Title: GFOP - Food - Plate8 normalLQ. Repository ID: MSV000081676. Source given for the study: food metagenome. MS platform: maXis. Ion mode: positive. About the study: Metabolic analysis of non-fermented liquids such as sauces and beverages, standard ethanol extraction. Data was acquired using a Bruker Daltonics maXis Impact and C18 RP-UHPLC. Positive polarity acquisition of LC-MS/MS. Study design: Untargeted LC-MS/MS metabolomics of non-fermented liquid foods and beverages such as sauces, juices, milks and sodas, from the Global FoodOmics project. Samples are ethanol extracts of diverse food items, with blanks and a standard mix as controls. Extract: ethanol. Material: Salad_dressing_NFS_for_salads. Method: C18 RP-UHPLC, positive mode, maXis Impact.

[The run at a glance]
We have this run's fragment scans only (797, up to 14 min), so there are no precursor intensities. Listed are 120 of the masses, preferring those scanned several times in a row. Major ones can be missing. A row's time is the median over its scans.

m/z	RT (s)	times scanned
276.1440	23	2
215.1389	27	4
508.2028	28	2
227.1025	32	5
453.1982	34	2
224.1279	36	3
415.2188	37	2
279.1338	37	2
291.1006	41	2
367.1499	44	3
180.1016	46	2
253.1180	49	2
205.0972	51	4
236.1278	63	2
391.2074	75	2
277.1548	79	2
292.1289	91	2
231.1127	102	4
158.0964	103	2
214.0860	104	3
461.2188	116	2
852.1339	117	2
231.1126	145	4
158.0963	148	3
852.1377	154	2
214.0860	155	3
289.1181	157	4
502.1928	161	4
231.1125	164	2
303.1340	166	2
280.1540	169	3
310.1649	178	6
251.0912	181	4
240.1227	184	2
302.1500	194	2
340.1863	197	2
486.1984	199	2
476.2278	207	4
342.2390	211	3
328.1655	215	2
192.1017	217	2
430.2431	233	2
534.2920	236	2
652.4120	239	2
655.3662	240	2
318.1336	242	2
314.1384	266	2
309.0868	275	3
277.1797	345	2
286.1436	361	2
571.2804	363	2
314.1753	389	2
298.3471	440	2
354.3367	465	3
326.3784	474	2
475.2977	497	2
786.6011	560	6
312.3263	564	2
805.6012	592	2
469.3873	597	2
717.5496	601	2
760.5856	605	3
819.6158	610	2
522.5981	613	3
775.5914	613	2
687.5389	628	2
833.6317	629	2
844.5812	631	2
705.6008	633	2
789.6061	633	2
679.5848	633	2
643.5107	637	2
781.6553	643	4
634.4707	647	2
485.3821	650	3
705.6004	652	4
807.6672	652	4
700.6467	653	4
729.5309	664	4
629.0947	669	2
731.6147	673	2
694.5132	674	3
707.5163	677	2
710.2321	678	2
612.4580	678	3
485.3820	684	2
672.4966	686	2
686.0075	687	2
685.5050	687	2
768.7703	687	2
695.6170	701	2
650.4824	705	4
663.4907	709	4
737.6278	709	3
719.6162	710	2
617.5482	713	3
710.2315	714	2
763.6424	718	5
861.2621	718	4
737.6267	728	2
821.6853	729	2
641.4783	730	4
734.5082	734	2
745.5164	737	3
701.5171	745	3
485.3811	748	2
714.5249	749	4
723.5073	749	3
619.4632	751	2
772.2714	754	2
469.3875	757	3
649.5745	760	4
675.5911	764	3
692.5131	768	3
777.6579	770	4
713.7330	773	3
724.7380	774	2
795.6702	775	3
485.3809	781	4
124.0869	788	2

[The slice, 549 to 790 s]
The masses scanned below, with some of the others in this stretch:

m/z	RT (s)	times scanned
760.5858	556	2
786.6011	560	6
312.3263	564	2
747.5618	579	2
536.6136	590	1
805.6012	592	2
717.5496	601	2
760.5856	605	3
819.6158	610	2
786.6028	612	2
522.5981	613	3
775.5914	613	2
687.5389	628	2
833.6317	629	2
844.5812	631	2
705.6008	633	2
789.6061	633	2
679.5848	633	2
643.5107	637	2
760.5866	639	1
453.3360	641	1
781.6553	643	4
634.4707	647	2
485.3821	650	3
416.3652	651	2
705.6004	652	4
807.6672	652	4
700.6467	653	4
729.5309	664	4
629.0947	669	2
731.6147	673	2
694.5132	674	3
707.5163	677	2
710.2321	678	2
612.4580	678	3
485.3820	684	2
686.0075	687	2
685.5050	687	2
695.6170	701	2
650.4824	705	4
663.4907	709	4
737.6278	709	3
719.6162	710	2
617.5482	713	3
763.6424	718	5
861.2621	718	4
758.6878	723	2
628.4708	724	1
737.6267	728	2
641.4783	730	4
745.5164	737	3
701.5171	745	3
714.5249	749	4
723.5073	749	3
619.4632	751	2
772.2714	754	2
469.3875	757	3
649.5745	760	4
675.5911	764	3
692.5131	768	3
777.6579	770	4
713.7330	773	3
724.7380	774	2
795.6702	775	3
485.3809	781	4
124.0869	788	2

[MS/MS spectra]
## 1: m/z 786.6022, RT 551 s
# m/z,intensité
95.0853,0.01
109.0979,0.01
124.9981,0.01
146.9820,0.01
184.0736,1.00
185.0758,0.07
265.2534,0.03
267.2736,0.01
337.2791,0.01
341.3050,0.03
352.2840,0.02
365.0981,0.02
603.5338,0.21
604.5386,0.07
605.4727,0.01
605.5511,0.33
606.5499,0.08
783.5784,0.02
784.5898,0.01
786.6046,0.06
Lipid: PC 36:2 (C44H84NO8P, [M+H]+).
Fragment ions: 184.0736: C5H15NO4P+; 603.5338: C39H71O4+; 605.5511: C39H73O4+; 786.6046: C44H85NO8P+ (precursor)

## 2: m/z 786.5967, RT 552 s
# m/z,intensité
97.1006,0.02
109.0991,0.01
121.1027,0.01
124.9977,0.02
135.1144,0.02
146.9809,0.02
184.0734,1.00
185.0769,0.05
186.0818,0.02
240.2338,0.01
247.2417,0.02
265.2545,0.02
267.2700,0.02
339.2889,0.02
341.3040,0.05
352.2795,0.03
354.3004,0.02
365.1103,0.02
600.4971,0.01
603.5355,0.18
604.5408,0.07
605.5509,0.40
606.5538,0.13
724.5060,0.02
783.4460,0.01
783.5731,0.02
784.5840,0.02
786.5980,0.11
Level 3: PC 36:2 | C44H84NO8P | [M+H]+. Only the total of carbons and double bonds is known.
Fragment ions: 184.0734: C5H15NO4P+; 341.3040: C21H41O3+; 603.5355: C39H71O4+; 605.5509: C39H73O4+; 786.5980: C44H85NO8P+ (precursor)

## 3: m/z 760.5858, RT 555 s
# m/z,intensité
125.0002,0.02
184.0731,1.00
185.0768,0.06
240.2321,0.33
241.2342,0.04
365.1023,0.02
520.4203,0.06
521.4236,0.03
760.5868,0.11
Fragments are those of a phosphatidylcholine. Mass fits PC 34:1, C42H82NO8P, as [M+H]+. Sum composition; the individual chains are not resolved.
Fragment ions: 184.0731: C5H15NO4P+; 240.2321: C15H30NO+; 760.5868: C42H83NO8P+ (precursor)

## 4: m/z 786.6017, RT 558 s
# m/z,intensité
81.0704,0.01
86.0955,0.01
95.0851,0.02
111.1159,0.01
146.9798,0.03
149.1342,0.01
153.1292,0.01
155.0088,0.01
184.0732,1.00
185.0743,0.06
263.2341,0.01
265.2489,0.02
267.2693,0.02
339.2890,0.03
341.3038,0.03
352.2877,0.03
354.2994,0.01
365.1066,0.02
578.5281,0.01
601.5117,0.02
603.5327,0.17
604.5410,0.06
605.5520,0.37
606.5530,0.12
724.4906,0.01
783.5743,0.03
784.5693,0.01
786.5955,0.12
The ion is C44H85NO8P+. Confidence 0.98.
Fragment ions: 184.0732: C5H15NO4P+; 603.5327: C39H71O4+; 604.5410: C35H75NO4P+; 786.5955: C44H85NO8P+ (precursor)

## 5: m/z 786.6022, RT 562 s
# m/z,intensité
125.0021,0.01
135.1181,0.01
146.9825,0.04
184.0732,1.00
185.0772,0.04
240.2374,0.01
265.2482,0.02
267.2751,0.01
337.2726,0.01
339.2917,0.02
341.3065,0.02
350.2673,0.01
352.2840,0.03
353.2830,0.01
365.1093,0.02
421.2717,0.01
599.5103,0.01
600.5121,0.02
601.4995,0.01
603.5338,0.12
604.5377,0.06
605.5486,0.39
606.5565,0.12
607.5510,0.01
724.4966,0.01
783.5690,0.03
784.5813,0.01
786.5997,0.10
The ion is C44H85NO8P+. Confidence 0.98. Likely class: Glycerophospholipids.
Fragment ions: 184.0732: C5H15NO4P+; 603.5338: C39H71O4+; 605.5486: C39H73O4+; 606.5565: C35H77NO4P+; 786.5997: C44H85NO8P+ (precursor)

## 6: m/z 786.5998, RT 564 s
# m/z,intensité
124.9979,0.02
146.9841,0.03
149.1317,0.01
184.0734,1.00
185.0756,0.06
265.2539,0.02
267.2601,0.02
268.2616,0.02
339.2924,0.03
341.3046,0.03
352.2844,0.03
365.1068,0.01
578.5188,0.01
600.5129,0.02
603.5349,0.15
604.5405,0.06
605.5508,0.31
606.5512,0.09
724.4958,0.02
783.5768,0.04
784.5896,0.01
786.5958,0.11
The ion is C44H85NO8P+. Confidence 0.98. Likely class: Glycerophospholipids.
Fragment ions: 184.0734: C5H15NO4P+; 603.5349: C39H71O4+; 605.5508: C39H73O4+

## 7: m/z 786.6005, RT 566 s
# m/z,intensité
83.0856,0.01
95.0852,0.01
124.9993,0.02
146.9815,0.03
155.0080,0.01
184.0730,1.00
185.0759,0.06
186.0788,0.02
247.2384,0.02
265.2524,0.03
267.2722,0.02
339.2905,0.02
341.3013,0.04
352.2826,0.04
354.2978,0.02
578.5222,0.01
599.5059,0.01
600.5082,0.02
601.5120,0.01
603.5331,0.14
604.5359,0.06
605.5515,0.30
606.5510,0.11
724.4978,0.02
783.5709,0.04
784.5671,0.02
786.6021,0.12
The ion is C44H85NO8P+. Confidence 0.98. Likely class: Glycerophospholipids.
Fragment ions: 184.0730: C5H15NO4P+; 603.5331: C39H71O4+; 605.5515: C39H73O4+; 786.6021: C44H85NO8P+ (precursor)

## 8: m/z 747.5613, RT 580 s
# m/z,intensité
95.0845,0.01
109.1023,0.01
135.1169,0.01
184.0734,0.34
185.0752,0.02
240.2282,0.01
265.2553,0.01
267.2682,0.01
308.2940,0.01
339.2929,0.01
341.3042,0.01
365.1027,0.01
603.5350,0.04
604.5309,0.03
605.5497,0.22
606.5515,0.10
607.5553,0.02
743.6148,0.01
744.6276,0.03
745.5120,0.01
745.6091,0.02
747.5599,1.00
Formula candidates: C40H80N2O8P+, score 0.08.

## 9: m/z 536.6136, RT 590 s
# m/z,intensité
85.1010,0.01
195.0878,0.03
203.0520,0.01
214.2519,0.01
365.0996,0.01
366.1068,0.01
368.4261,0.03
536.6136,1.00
Tentative composition C37H78N+.

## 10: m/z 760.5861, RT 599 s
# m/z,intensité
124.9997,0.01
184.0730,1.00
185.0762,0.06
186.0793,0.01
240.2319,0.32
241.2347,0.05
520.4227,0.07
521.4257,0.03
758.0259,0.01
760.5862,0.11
Lipid: PC 34:1 (C42H82NO8P, [M+H]+). Only the total of carbons and double bonds is known.
Fragment ions: 184.0730: C5H15NO4P+; 240.2319: C15H30NO+; 760.5862: C42H83NO8P+ (precursor)

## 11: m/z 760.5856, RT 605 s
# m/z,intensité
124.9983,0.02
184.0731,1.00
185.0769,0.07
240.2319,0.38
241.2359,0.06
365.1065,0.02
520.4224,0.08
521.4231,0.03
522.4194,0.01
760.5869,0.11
Fragments are those of a phosphatidylcholine. Mass fits PC 34:1, C42H82NO8P, as [M+H]+.
Fragment ions: 184.0731: C5H15NO4P+; 240.2319: C15H30NO+; 760.5869: C42H83NO8P+ (precursor)

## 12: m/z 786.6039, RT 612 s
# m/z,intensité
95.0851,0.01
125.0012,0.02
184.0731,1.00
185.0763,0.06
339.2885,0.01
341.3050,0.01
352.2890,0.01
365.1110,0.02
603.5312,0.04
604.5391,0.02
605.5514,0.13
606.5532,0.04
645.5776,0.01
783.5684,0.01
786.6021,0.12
Lipid: PC 36:2 (C44H84NO8P, [M+H]+).
Fragment ions: 184.0731: C5H15NO4P+; 605.5514: C39H73O4+; 786.6021: C44H85NO8P+ (precursor)

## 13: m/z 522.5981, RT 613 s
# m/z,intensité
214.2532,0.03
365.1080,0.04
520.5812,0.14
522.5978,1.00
The ion is C36H76N+.

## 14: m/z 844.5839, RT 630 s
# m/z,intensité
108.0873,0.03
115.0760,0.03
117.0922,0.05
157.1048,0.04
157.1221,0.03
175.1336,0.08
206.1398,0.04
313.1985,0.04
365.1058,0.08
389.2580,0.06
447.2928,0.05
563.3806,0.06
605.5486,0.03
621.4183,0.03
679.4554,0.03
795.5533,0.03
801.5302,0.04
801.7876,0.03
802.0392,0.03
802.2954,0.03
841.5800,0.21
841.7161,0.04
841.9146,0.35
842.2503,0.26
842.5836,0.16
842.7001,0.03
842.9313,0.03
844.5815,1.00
Fragments with one fitting formula: 157.1221 C9H17O2+, 115.0760 C6H11O2+.

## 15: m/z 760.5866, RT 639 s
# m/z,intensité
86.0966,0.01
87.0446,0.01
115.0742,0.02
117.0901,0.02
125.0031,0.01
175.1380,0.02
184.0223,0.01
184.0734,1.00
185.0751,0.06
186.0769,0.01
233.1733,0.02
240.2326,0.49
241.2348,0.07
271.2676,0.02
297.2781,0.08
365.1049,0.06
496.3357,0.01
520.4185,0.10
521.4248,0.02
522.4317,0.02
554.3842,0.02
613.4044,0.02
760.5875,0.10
Level 3: PC 34:1 | C42H82NO8P | [M+H]+. Only the total of carbons and double bonds is known.
Fragment ions: 184.0734: C5H15NO4P+; 240.2326: C15H30NO+; 297.2781: C19H37O2+; 760.5875: C42H83NO8P+ (precursor)

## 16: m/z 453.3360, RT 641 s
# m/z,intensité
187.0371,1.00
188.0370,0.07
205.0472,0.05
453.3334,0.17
Tentative composition C28H46NaO3+. Confidence 0.58.
Chance of each structure for C28H46O3 [M+Na]+: Cc1c(O)cc2c(c1C=O)OC(C)(CCCC(C)CCCC(C)CCCC(C)C)CC2, p=11%; Cc1cc(O)c(C=O)c2c1OC(C)(CCCC(C)CCCC(C)CCCC(C)C)CC2, p=10%; CC(=O)c1c(O)ccc2c1OC(C)(CCCC(C)CCCC(C)CCCC(C)C)CC2, p=6%; CC(=O)c1cc2c(cc1O)OC(C)(CCCC(C)CCCC(C)CCCC(C)C)CC2, p=4%; none of these, p=69%
Fragment ions: 187.0371: C9H8NaO3+; 453.3334: C28H46NaO3+ (precursor)

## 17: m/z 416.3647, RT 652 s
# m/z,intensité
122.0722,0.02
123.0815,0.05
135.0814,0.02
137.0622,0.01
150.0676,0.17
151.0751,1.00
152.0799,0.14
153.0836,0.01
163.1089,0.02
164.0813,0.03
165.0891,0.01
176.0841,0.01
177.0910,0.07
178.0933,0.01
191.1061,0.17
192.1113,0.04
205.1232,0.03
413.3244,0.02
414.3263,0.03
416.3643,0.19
Formula candidates: C24H51NO2P+, score 0.10.

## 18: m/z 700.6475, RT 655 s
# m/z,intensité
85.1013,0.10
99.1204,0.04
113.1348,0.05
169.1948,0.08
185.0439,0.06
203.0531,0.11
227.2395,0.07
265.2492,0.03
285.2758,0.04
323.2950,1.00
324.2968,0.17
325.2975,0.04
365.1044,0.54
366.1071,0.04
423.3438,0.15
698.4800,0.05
Fragments with one fitting formula: 169.1948 C12H25+, 85.1013 C6H13+.

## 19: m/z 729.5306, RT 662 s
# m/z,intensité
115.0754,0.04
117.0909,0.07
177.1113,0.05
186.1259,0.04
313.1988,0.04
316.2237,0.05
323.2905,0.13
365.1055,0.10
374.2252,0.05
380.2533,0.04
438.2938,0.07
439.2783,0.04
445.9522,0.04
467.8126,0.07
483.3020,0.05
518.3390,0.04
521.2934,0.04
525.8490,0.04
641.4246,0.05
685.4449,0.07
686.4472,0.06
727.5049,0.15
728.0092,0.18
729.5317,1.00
Fragments with one fitting formula: 117.0909 C6H13O2+, 115.0754 C6H11O2+.

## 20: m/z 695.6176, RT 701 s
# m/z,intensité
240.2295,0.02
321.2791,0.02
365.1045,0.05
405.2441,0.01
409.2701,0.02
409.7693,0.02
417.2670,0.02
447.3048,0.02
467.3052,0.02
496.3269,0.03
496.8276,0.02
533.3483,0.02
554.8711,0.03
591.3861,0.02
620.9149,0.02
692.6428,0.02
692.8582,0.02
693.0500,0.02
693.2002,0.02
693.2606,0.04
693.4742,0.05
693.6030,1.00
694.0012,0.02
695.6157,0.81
Formula candidates: C43H83O6+, score 0.09.

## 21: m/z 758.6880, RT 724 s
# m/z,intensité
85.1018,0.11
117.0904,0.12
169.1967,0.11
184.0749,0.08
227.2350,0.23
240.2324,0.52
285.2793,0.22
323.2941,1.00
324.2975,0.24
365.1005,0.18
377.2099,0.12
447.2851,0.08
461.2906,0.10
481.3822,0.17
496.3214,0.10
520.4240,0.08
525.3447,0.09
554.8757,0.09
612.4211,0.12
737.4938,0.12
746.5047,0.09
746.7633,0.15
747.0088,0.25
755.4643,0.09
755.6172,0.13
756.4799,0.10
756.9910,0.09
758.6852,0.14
Formula candidates: C45H92NO7+, score 0.49.

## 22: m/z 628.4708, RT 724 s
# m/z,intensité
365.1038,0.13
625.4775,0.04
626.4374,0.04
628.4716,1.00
Tentative composition C34H66N3O5S+.

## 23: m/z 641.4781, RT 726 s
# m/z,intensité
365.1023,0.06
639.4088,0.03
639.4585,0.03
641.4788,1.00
Tentative composition C40H65O6+.

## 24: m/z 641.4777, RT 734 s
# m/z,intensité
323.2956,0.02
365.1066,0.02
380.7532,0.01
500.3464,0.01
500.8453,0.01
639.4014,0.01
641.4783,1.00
Tentative composition C40H65O6+. A better scan would help confirm this.

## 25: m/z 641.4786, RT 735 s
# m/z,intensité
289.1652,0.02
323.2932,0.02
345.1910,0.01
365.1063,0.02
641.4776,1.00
Tentative composition C40H65O6+. A better scan would help confirm this. Confidence 0.72.
Fragment ions: 289.1652: C14H25O6+; 323.2932: C21H39O2+; 641.4776: C40H65O6+ (precursor)

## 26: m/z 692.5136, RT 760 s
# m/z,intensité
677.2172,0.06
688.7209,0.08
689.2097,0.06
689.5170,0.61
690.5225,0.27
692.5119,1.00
Reads as inorganic or metal-containing ion. Confidence 0.65.

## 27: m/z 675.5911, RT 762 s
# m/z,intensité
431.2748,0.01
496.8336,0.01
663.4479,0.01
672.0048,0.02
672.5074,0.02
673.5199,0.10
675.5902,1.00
Reads as inorganic or metal-containing ion. Confidence 0.65.

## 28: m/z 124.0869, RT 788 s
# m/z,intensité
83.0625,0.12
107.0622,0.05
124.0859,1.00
The ion is C6H10N3+. A better scan would help confirm this.

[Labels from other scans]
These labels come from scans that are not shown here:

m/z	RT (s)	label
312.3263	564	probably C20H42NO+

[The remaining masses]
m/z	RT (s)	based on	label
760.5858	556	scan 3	PC 34:1, C42H82NO8P [M+H]+
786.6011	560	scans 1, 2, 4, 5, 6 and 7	PC 36:2, C44H84NO8P [M+H]+
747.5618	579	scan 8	unknown
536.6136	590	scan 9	tentatively C37H78N+
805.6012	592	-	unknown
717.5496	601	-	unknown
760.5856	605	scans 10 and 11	PC 34:1, C42H82NO8P [M+H]+
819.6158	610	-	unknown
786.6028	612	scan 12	PC 36:2, C44H84NO8P [M+H]+
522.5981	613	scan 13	probably C36H76N+
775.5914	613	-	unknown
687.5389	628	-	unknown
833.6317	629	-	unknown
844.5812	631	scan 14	unknown
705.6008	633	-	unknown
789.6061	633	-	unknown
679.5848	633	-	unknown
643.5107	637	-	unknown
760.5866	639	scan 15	PC 34:1, C42H82NO8P [M+H]+
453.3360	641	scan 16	tentatively C28H46NaO3+
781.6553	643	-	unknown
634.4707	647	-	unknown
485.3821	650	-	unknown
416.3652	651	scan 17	unknown
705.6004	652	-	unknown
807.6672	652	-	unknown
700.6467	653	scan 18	unknown
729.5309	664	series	likely a PEG-type polymer or detergent, one of a series with steps of C2H4O
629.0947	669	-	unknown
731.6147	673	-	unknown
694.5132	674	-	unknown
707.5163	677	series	likely a PEG-type polymer or detergent, one of a series with steps of C2H4O
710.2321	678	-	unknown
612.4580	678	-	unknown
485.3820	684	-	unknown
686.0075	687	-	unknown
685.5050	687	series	likely a PEG-type polymer or detergent, one of a series with steps of C2H4O
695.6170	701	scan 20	unknown
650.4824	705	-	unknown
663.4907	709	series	likely a PEG-type polymer or detergent, one of a series with steps of C2H4O
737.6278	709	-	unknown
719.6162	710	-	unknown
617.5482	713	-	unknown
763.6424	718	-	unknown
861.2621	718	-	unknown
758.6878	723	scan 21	unknown
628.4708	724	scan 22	tentatively C34H66N3O5S+
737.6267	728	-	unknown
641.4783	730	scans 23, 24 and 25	tentatively C40H65O6+, in a PEG-type series, so probably a contaminant
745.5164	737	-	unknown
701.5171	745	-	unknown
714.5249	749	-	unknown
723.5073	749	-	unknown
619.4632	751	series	likely a PEG-type polymer or detergent, one of a series with steps of C2H4O
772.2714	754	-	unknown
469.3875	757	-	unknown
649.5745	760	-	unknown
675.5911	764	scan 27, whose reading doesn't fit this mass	unknown
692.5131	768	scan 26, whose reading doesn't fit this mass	unknown
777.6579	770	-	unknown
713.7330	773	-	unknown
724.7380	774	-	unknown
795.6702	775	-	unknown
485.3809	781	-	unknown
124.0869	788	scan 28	probably C6H10N3+